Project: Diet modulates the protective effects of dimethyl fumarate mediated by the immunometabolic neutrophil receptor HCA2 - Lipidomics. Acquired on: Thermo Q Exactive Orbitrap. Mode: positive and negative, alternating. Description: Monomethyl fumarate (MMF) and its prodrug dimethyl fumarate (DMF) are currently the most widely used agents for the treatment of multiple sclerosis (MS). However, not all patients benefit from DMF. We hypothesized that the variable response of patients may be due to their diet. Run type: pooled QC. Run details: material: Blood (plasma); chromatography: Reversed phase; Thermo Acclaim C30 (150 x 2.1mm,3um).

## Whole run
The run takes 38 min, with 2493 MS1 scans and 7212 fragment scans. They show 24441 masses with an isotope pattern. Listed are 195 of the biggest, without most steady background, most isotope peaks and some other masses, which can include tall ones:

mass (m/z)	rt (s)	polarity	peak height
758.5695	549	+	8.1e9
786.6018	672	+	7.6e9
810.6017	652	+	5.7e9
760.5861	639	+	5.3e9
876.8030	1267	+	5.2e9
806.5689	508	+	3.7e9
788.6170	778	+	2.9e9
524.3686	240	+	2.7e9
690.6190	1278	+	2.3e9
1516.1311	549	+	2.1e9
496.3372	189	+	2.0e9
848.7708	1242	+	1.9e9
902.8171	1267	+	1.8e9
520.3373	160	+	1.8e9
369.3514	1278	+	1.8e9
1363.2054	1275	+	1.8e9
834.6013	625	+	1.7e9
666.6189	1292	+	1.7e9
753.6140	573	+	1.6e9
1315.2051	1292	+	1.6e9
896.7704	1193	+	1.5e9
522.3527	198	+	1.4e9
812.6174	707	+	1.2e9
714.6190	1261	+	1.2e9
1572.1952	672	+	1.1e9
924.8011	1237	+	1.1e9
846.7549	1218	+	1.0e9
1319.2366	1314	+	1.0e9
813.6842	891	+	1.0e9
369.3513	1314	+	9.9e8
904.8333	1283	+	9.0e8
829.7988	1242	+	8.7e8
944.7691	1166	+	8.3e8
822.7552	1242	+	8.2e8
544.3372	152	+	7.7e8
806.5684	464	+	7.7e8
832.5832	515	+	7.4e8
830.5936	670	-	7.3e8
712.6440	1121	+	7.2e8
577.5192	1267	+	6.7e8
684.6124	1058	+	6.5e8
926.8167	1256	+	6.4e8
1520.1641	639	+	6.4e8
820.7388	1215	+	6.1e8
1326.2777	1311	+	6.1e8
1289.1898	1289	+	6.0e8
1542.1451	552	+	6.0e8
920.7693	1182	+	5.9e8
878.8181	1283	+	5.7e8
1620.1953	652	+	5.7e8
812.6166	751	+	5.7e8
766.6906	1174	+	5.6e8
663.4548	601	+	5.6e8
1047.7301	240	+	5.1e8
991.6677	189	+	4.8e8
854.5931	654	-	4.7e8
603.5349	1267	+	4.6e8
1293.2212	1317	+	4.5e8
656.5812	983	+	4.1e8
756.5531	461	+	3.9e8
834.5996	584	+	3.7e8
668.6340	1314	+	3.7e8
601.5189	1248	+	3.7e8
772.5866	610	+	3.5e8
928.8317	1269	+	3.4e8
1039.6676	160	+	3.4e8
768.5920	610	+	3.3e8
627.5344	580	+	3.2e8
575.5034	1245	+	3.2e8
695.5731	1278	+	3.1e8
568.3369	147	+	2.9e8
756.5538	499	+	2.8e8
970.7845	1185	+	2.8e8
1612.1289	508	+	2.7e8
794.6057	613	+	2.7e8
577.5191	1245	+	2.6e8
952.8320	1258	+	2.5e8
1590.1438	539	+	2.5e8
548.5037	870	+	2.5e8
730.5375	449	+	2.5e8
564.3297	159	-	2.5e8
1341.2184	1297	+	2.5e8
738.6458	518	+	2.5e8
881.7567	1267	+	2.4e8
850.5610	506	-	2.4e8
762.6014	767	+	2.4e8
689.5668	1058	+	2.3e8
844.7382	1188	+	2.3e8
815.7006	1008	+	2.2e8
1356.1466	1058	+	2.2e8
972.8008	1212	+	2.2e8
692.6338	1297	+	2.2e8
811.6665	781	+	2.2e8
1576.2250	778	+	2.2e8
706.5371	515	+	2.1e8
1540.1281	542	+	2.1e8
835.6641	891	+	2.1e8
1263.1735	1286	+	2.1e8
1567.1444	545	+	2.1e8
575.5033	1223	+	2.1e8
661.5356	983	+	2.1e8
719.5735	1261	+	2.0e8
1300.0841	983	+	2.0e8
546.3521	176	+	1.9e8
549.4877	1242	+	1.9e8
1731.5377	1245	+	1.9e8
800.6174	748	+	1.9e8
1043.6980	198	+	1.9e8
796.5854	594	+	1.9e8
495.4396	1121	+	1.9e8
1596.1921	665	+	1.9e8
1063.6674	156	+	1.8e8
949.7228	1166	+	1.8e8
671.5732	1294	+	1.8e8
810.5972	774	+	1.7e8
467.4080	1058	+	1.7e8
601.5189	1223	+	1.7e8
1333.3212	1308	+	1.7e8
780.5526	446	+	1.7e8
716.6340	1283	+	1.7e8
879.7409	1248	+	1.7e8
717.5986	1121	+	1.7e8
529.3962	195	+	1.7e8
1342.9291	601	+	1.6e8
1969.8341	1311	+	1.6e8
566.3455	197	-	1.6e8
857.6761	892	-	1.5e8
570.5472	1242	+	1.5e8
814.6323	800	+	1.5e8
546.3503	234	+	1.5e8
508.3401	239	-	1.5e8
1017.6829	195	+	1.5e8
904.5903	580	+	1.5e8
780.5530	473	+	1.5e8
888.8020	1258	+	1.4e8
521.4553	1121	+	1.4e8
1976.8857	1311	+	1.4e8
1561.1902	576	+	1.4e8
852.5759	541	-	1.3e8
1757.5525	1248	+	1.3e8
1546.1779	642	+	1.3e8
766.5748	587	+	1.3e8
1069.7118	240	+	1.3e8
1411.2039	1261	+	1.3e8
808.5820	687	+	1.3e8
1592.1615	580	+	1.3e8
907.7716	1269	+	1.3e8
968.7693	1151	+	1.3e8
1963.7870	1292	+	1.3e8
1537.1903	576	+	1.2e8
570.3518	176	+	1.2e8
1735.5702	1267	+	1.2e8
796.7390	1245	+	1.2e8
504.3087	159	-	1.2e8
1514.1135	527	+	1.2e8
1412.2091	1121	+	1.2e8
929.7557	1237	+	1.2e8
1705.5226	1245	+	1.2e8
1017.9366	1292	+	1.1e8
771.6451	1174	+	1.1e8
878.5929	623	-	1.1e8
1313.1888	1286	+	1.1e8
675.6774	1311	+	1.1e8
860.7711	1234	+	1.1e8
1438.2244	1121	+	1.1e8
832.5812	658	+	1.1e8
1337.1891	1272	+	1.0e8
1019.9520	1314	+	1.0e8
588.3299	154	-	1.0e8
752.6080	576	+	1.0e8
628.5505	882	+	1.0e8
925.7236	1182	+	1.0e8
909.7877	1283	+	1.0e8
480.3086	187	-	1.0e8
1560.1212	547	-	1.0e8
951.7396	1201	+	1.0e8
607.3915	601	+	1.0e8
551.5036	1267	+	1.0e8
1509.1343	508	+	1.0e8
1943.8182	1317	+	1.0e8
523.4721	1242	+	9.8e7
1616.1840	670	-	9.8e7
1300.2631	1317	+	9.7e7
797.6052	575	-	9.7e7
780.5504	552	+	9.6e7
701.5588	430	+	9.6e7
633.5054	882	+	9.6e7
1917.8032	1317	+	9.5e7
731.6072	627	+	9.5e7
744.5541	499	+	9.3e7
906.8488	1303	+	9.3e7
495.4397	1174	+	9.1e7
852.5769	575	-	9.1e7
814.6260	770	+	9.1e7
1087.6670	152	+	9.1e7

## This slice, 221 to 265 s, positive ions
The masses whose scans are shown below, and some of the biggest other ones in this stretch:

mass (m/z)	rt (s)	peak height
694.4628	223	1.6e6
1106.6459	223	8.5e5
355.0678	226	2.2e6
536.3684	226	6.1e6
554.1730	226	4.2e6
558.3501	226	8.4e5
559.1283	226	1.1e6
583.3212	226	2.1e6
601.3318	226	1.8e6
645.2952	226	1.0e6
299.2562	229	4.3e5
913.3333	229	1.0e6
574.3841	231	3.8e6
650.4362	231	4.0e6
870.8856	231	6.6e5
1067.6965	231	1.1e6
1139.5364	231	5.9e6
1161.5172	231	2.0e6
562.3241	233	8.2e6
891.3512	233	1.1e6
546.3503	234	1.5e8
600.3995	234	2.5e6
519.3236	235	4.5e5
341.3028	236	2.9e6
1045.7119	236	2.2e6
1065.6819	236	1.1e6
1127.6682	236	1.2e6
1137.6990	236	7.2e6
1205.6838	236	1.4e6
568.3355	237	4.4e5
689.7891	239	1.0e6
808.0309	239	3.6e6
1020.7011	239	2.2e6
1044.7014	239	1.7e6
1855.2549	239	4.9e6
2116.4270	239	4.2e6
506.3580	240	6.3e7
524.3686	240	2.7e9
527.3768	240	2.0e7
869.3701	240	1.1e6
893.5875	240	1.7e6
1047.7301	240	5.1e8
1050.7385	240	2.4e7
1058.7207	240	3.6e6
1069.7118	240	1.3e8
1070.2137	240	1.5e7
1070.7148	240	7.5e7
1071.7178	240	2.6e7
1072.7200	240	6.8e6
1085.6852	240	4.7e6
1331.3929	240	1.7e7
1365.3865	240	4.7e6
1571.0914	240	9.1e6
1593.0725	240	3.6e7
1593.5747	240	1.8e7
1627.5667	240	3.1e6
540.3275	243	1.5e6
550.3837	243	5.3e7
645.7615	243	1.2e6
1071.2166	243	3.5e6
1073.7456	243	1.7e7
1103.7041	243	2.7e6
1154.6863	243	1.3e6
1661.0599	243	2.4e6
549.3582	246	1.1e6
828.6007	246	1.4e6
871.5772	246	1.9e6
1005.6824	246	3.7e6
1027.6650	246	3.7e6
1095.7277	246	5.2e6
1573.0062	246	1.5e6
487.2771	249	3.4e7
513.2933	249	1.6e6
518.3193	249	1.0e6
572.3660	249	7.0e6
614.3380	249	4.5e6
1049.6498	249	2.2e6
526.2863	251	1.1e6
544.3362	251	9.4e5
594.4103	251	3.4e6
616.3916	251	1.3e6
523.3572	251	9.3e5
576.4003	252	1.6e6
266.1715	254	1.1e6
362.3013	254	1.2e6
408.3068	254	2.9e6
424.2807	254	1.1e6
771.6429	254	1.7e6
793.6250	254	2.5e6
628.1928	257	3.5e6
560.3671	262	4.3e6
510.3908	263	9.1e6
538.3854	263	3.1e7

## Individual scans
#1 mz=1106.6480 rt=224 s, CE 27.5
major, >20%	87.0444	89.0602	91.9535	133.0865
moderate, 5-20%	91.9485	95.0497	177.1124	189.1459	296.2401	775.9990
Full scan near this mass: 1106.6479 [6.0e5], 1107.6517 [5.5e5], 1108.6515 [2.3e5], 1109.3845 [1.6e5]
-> Low-mass fragments fit 89.0602 C4H9O2+, 87.0444 C4H7O2+. Possible markers: 89.0602 (polyethylene glycol unit).

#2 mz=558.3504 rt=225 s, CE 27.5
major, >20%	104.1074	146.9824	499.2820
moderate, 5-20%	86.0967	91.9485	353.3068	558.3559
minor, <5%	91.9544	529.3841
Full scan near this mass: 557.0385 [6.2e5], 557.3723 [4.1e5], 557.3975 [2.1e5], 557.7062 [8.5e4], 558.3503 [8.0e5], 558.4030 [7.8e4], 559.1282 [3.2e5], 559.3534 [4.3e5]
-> A weak lead: LPC 19:1, C27H54NO7P, [M+Na]+.
Peak assignments:
558.3559 C27H54NNaO7P+ (precursor)
499.2820 C24H45NaO7P+
353.3068 C22H41O3+
146.9824 C2H5NaO4P+
104.1074 C5H14NO+
86.0967 C5H12N+

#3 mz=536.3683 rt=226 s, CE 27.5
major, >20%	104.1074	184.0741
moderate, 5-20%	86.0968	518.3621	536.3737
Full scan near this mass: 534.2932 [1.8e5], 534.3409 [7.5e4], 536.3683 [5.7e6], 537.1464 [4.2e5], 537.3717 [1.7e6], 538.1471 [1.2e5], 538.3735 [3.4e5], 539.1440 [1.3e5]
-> Comes out with scan 2, and together they fit one molecule, C27H54NO7P, as [M+Na]+ there and [M+H]+ here. Lipid: LPC 19:1 (C27H54NO7P, [M+H]+).
Peak assignments:
536.3737 C27H55NO7P+ (precursor)
518.3621 C27H53NO6P+
184.0741 C5H15NO4P+
104.1074 C5H14NO+
86.0968 C5H12N+

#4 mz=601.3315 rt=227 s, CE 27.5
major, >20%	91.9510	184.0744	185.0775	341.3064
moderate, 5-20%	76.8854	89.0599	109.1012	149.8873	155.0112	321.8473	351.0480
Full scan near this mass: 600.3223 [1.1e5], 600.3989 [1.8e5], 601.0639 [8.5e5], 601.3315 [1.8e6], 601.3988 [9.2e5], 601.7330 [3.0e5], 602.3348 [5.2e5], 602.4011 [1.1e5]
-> Low-mass fragments fit 109.1012 C8H13+, 89.0599 C4H9O2+. Possible markers: 89.0599 (polyethylene glycol unit). The spectrum may be mixed.

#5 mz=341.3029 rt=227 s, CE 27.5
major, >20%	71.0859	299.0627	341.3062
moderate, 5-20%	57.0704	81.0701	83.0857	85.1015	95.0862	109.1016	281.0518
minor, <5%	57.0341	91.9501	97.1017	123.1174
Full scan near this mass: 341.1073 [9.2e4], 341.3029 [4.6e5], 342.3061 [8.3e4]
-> Composition C21H41O3+; not identified further.

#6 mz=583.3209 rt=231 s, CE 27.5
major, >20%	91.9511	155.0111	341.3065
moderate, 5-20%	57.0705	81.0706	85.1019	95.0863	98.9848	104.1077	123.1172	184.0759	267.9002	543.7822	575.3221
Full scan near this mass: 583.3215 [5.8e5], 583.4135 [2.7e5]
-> Tentative composition C27H52O11P+.
Peak assignments:
341.3065 C21H41O3+
155.0111 C3H8O5P+
123.1172 C9H15+
98.9848 H4O4P+
95.0863 C7H11+
85.1019 C6H13+
81.0706 C6H9+
57.0705 C4H9+

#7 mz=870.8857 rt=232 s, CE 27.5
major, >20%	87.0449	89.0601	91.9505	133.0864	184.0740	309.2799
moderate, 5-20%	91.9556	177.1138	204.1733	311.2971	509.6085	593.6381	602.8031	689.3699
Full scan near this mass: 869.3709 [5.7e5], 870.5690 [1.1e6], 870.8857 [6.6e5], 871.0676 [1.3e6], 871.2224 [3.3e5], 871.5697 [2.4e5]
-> Low-mass fragments fit 89.0601 C4H9O2+, 87.0449 C4H7O2+. Possible markers: 89.0601 (polyethylene glycol unit). The spectrum may be mixed.

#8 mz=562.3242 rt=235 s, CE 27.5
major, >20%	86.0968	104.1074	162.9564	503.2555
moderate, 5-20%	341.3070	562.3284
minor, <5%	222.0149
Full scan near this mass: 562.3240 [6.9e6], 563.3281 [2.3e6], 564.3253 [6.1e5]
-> Probably LPC 18:0, C26H54NO7P, as [M+K]+.
Peak assignments:
562.3284 C26H54KNO7P+ (precursor)
503.2555 C23H45KO7P+
341.3070 C21H41O3+
162.9564 C2H5KO4P+
104.1074 C5H14NO+
86.0968 C5H12N+

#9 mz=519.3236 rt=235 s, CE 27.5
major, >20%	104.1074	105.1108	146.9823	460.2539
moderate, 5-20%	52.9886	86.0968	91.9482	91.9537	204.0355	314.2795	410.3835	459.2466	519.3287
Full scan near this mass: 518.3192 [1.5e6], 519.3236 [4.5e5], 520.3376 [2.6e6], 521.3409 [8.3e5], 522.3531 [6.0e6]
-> Tentative composition C24H50NNaO7P+. The selected precursor is its M+1 isotope peak.

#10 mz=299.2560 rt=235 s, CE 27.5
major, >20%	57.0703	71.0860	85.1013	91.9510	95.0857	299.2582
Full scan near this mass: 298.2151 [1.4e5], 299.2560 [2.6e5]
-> Tentative composition C18H35O3+. May be an in-source fragment.
Peak assignments:
299.2582 C18H35O3+ (precursor)
95.0857 C7H11+
85.1013 C6H13+
71.0860 C5H11+
57.0703 C4H9+

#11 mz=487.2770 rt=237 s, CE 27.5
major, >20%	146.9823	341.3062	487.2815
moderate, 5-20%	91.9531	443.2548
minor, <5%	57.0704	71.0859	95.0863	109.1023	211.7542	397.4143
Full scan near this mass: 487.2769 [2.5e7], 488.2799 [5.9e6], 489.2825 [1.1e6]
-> Ion C23H45NaO7P+, likely [M+Na]+ of C23H45O7P; structure open. Likely class: Glycerophospholipids.
Possible structures for C23H45O7P [M+Na]+ (probability):
CCCCCCCCCCCCCCCCCC(=O)OCC(O)COP1(=O)OCCO1 (in silico) 0.19
other 0.81
Peak assignments:
487.2815 C23H45NaO7P+ (precursor)
341.3062 C21H41O3+
146.9823 C2H5NaO4P+
95.0863 C7H11+
71.0859 C5H11+
57.0704 C4H9+

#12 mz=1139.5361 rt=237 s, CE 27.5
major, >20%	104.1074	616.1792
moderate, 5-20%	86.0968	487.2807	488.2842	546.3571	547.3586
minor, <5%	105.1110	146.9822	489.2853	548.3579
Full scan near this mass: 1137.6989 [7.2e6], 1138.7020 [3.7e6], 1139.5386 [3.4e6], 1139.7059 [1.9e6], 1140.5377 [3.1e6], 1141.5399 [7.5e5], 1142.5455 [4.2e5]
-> Low-mass fragments fit 104.1074 C5H14NO+, 86.0968 C5H12N+. Possible markers: 104.1074 (choline).

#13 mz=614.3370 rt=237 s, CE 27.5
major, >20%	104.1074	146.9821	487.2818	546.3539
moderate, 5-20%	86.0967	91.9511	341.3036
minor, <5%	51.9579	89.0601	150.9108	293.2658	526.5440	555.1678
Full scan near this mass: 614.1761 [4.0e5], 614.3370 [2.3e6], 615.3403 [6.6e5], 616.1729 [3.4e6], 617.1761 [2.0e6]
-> Low-mass fragments fit 104.1074 C5H14NO+, 86.0967 C5H12N+. Possible markers: 104.1074 (choline), 86.0967 (leucine or isoleucine immonium).

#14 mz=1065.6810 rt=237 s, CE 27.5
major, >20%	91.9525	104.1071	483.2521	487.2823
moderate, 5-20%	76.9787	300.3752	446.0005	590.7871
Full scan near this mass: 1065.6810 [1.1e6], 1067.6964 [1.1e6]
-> Probably LPC 18:1, C26H52NO7P, as [2M+Na]+. This ion alone may not settle the call.
Peak assignments:
104.1071 C5H14NO+

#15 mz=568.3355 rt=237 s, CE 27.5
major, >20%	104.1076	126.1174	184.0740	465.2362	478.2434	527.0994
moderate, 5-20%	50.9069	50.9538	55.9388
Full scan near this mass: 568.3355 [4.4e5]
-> Tentative composition C28H52NNaO7P+. Likely class: Glycerophospholipids. A better scan would help confirm this.
Peak assignments:
465.2362 C23H39NaO6P+
104.1076 C5H14NO+

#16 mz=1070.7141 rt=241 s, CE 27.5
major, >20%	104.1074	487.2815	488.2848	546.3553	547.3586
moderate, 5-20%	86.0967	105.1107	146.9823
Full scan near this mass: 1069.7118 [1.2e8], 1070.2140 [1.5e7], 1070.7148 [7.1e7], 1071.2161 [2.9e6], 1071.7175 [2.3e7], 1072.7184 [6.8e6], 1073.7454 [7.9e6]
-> Composition C52H108N2NaO14P2+; not identified further. The selected precursor is its M+1 isotope peak.

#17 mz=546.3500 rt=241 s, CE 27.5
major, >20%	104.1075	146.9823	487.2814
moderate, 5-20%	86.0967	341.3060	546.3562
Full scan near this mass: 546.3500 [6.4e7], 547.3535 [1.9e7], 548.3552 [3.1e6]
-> Comes out with scan 8, and the two masses fit one molecule, C26H54NO7P, as [M+K]+ there and [M+Na]+ here. LPC 18:0, C26H54NO7P, [M+Na]+ (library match). Class: lysophosphatidylcholine.
Peak assignments:
546.3562 C26H54NNaO7P+ (precursor)
487.2814 C23H45NaO7P+
341.3060 C21H41O3+
146.9823 C2H5NaO4P+
104.1075 C5H14NO+
86.0967 C5H12N+

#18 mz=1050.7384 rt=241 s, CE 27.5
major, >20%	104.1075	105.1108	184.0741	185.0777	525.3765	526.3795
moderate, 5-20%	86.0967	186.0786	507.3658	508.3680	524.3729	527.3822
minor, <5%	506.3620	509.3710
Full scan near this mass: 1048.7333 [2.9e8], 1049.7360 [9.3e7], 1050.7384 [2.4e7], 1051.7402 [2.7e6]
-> Low-mass fragments fit 104.1075 C5H14NO+, 86.0967 C5H12N+. Possible markers: 104.1075 (choline).

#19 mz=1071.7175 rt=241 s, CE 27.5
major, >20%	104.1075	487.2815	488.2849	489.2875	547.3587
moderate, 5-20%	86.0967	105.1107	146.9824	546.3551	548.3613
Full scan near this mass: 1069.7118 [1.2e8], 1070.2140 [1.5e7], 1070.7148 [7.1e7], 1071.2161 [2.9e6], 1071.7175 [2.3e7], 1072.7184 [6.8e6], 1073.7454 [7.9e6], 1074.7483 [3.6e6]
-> Low-mass fragments fit 104.1075 C5H14NO+, 86.0967 C5H12N+. Possible markers: 104.1075 (choline).

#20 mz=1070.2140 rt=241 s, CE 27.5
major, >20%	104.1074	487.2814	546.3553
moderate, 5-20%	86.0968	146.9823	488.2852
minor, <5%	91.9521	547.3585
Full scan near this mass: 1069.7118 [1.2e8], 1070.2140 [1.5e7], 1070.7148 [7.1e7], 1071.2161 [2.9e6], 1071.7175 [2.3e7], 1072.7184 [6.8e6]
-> Low-mass fragments fit 104.1074 C5H14NO+, 86.0968 C5H12N+. Possible markers: 104.1074 (choline).

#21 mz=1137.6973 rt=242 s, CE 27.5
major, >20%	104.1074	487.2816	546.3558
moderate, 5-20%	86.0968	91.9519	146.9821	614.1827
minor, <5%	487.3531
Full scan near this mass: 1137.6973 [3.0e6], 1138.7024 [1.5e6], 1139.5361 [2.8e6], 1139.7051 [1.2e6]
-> Low-mass fragments fit 104.1074 C5H14NO+, 86.0968 C5H12N+. Possible markers: 104.1074 (choline).

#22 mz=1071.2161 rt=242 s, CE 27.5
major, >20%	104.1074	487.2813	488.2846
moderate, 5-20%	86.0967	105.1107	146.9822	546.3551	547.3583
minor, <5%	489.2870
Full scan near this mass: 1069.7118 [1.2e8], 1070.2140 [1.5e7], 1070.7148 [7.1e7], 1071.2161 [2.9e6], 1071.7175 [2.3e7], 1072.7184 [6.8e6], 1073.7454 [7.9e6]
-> Low-mass fragments fit 104.1074 C5H14NO+, 86.0967 C5H12N+. Possible markers: 104.1074 (choline).

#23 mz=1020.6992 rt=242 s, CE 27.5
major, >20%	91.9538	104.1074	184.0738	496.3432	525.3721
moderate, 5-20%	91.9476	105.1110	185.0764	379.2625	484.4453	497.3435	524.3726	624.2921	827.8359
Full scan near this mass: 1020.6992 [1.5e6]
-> Low-mass fragments fit 104.1074 C5H14NO+. Possible markers: 104.1074 (choline).

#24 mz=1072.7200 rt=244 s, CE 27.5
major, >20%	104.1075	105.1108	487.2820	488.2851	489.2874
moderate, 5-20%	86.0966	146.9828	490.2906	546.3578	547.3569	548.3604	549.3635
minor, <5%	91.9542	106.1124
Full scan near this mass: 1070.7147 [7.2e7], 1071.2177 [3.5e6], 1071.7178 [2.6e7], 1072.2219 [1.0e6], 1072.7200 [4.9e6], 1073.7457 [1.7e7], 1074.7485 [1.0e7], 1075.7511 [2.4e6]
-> Low-mass fragments fit 104.1075 C5H14NO+, 86.0966 C5H12N+. Possible markers: 104.1075 (choline).

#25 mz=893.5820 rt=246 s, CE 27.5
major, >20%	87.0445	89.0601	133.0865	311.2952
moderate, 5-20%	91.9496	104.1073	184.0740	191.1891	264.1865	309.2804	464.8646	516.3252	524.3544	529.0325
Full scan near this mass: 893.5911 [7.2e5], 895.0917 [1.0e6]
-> Low-mass fragments fit 104.1073 C5H14NO+, 89.0601 C4H9O2+, 87.0445 C4H7O2+. Possible markers: 89.0601 (polyethylene glycol unit).

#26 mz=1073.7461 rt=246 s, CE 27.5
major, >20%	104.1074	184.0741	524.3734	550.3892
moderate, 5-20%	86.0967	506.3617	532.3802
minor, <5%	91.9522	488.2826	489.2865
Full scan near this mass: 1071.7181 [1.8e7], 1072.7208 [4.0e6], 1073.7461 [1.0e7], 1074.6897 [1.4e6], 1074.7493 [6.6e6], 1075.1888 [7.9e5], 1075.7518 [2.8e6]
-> Low-mass fragments fit 104.1074 C5H14NO+, 86.0967 C5H12N+. Possible markers: 104.1074 (choline).

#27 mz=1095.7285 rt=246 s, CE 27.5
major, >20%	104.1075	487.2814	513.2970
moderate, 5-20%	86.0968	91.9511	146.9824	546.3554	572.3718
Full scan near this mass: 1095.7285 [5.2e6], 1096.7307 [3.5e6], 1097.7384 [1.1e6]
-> Low-mass fragments fit 104.1075 C5H14NO+, 86.0968 C5H12N+. Possible markers: 104.1075 (choline).

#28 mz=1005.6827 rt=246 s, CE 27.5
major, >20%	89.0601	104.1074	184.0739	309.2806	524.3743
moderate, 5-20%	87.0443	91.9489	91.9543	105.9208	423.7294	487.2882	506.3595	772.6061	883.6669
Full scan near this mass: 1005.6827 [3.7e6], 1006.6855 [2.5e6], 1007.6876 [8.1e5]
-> Low-mass fragments fit 104.1074 C5H14NO+, 89.0601 C4H9O2+, 87.0443 C4H7O2+. Possible markers: 104.1074 (choline), 89.0601 (polyethylene glycol unit).

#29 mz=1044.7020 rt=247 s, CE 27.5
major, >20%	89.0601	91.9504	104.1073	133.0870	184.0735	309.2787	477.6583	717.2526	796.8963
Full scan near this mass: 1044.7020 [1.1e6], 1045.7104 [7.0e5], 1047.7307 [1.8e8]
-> Low-mass fragments fit 133.0870 C6H13O3+, 104.1073 C5H14NO+, 89.0601 C4H9O2+. Possible markers: 133.0870 (polyethylene glycol unit), 104.1073 (choline), 89.0601 (polyethylene glycol unit).

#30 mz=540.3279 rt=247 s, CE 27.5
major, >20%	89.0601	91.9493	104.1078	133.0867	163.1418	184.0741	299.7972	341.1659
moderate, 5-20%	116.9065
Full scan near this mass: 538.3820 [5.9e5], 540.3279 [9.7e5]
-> Ion C25H51NO9P+, likely [M+H]+ of C25H50NO9P; structure open. Likely class: Glycerophospholipids. A better scan would help confirm this.
Peak assignments:
184.0741 C5H15NO4P+
133.0867 C6H13O3+
104.1078 C5H14NO+
89.0601 C4H9O2+

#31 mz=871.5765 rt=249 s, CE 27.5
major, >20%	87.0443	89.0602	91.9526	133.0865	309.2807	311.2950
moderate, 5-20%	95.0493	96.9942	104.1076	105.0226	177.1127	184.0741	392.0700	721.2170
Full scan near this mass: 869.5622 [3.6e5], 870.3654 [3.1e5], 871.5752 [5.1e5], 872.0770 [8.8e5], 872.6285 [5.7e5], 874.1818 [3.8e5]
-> Low-mass fragments fit 104.1076 C5H14NO+, 89.0602 C4H9O2+, 87.0443 C4H7O2+. Possible markers: 89.0602 (polyethylene glycol unit).

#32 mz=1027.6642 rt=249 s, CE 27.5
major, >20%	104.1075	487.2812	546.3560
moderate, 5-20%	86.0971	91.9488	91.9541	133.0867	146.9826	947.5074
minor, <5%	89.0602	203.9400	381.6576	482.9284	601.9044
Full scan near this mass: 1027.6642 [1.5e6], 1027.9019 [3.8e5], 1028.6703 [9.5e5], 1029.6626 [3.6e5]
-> Low-mass fragments fit 104.1075 C5H14NO+, 86.0971 C5H12N+. Possible markers: 104.1075 (choline).

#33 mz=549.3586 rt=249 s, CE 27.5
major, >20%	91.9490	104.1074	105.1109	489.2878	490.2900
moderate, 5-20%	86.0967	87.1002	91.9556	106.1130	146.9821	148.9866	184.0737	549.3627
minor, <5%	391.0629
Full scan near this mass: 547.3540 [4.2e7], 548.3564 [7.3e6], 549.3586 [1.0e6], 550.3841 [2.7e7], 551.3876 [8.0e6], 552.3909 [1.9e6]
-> Low-mass fragments fit 104.1074 C5H14NO+, 86.0967 C5H12N+. Possible markers: 104.1074 (choline).

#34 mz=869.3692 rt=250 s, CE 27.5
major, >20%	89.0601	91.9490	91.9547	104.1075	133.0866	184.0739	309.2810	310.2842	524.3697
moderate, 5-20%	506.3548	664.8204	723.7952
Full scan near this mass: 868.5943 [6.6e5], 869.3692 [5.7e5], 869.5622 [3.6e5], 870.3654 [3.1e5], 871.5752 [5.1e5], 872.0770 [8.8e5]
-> Low-mass fragments fit 104.1075 C5H14NO+, 89.0601 C4H9O2+. Possible markers: 104.1075 (choline), 89.0601 (polyethylene glycol unit).

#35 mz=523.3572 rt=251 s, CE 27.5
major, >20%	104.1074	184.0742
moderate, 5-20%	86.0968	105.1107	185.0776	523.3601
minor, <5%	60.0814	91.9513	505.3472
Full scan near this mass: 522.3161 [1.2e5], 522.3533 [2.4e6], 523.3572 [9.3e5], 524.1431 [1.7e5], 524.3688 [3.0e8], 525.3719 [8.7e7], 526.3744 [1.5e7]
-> Composition C26H53NO7P+; not identified further. Likely class: Glycerophospholipids. The selected precursor is its M+1 isotope peak.

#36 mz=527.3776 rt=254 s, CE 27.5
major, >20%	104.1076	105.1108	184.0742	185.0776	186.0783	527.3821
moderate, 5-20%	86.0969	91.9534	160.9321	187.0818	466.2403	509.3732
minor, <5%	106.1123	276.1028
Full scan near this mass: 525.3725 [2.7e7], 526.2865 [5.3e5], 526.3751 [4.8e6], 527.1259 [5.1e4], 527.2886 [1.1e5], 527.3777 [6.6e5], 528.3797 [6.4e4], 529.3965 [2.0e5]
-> Low-mass fragments fit 104.1076 C5H14NO+, 86.0969 C5H12N+. Possible markers: 104.1076 (choline).

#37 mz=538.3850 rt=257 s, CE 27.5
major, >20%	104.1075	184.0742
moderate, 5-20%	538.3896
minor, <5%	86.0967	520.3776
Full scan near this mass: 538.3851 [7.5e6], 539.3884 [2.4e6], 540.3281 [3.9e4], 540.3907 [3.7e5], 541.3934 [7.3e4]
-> lysophosphatidylcholine; LPC 19:0; C27H56NO7P; [M+H]+.
Peak assignments:
538.3896 C27H57NO7P+ (precursor)
184.0742 C5H15NO4P+
104.1075 C5H14NO+
86.0967 C5H12N+

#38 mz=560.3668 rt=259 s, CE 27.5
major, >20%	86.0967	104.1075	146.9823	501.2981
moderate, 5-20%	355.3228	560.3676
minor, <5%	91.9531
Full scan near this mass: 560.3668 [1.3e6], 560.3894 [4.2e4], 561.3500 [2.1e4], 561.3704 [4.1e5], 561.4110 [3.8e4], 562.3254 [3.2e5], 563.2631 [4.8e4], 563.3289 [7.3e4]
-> Comes out with scan 37, and the two masses fit one molecule, C27H56NO7P, as [M+H]+ there and [M+Na]+ here. Probably LPC 19:0, C27H56NO7P, as [M+Na]+.
Peak assignments:
560.3676 C27H56NNaO7P+ (precursor)
501.2981 C24H47NaO7P+
355.3228 C22H43O3+
146.9823 C2H5NaO4P+
104.1075 C5H14NO+
86.0967 C5H12N+

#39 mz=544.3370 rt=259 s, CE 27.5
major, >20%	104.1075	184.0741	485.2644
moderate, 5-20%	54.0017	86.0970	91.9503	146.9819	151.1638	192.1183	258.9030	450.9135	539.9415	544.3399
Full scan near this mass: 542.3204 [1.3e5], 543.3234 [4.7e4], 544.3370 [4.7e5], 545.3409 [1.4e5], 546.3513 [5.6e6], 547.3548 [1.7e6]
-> A weak lead: LPC 20:4, C28H50NO7P, [M+H]+. A better scan would help confirm this.
Peak assignments:
544.3399 C28H51NO7P+ (precursor)
184.0741 C5H15NO4P+
104.1075 C5H14NO+
86.0970 C5H12N+

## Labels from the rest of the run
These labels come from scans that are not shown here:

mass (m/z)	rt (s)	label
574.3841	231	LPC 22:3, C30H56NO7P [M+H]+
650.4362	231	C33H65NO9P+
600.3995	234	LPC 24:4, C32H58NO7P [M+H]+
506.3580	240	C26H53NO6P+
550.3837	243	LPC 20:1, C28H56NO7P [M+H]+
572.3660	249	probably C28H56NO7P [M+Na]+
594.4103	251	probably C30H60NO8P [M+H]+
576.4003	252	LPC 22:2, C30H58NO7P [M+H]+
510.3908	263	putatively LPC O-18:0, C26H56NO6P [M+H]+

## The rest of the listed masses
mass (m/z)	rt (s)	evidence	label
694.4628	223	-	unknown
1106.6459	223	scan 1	unknown
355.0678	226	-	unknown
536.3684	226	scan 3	LPC 19:1, C27H54NO7P [M+H]+
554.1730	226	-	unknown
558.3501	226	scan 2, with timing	probably [M+Na]+ of the molecule that gives 536.3684 (LPC 19:1)
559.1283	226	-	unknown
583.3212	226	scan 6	tentatively C27H52O11P+
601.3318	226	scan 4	unknown
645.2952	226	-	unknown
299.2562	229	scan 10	tentatively C18H35O3+
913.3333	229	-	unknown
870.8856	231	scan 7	unknown
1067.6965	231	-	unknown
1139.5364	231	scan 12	unknown
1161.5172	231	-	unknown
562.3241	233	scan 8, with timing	probably [M+K]+ of the molecule that gives 546.3503 (putatively LPC 18:0)
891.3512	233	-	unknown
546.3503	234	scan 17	putatively LPC 18:0, C26H54NO7P [M+Na]+
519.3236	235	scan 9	perhaps an isotope peak of C24H50NNaO7P+
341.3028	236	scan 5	probably C21H41O3+
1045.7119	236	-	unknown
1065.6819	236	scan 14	likely LPC 18:1, C26H52NO7P [2M+Na]+
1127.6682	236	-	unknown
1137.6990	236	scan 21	unknown
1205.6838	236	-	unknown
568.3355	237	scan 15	tentatively C28H52NNaO7P+
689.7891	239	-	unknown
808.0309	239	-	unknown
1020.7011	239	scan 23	unknown
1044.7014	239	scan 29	unknown
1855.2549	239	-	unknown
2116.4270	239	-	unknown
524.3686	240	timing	probably [M+H]+ of the molecule that gives 546.3503 (putatively LPC 18:0)
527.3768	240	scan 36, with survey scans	probably an isotope peak of 524.3686
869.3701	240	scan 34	unknown
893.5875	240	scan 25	unknown
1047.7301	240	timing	probably [2M+H]+ of the molecule that gives 546.3503 (putatively LPC 18:0)
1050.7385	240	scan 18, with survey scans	probably an isotope peak of 1047.7301
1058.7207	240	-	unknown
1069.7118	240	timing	probably [2M+Na]+ of the molecule that gives 546.3503 (putatively LPC 18:0)
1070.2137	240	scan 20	unknown
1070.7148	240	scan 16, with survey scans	probably an isotope peak of 1069.7118
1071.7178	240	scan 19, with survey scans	probably an isotope peak of 1069.7118
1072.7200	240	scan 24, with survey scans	probably an isotope peak of 1069.7118
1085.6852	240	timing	probably [2M+K]+ of the molecule that gives 546.3503 (putatively LPC 18:0)
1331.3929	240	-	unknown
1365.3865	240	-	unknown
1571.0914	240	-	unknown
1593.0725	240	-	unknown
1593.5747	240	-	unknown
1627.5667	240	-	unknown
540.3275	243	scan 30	probably C25H50NO9P [M+H]+
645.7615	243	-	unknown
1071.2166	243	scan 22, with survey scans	probably an isotope peak of 1070.2137
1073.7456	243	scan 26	unknown
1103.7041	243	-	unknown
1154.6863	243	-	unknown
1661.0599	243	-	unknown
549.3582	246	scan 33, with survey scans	probably an isotope peak of 546.3503
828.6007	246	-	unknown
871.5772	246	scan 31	unknown
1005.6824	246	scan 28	unknown
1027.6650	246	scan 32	unknown
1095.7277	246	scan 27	unknown
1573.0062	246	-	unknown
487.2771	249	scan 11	probably C23H45O7P [M+Na]+
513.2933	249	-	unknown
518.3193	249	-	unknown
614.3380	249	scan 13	unknown
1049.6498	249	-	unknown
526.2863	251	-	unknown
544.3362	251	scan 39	tentatively LPC 20:4, C28H50NO7P [M+H]+
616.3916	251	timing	probably [M+Na]+ of the molecule that gives 594.4103 (C30H60NO8P)
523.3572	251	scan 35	perhaps an isotope peak of C26H53NO7P+
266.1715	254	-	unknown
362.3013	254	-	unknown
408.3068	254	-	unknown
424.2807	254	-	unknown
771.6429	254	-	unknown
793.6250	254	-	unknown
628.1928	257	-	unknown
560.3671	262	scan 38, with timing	probably [M+Na]+ of the molecule that gives 538.3854 (LPC 19:0)
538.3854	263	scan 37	LPC 19:0, C27H56NO7P [M+H]+

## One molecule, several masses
- At 226 s, 2 masses probably come from one molecule, LPC 19:1 (C27H54NO7P): 536.3684 [M+H]+ and 558.3501 [M+Na]+.
- At 234 s, 6 masses probably come from one molecule, putatively LPC 18:0 (C26H54NO7P): 546.3503 [M+Na]+, 524.3686 [M+H]+, 562.3241 [M+K]+, 1047.7301 [2M+H]+, 1069.7118 [2M+Na]+ and 1085.6852 [2M+K]+.
- At 251 s, 2 masses probably come from one molecule, C30H60NO8P: 594.4103 [M+H]+ and 616.3916 [M+Na]+.
- At 263 s, 2 masses probably come from one molecule, LPC 19:0 (C27H56NO7P): 538.3854 [M+H]+ and 560.3671 [M+Na]+.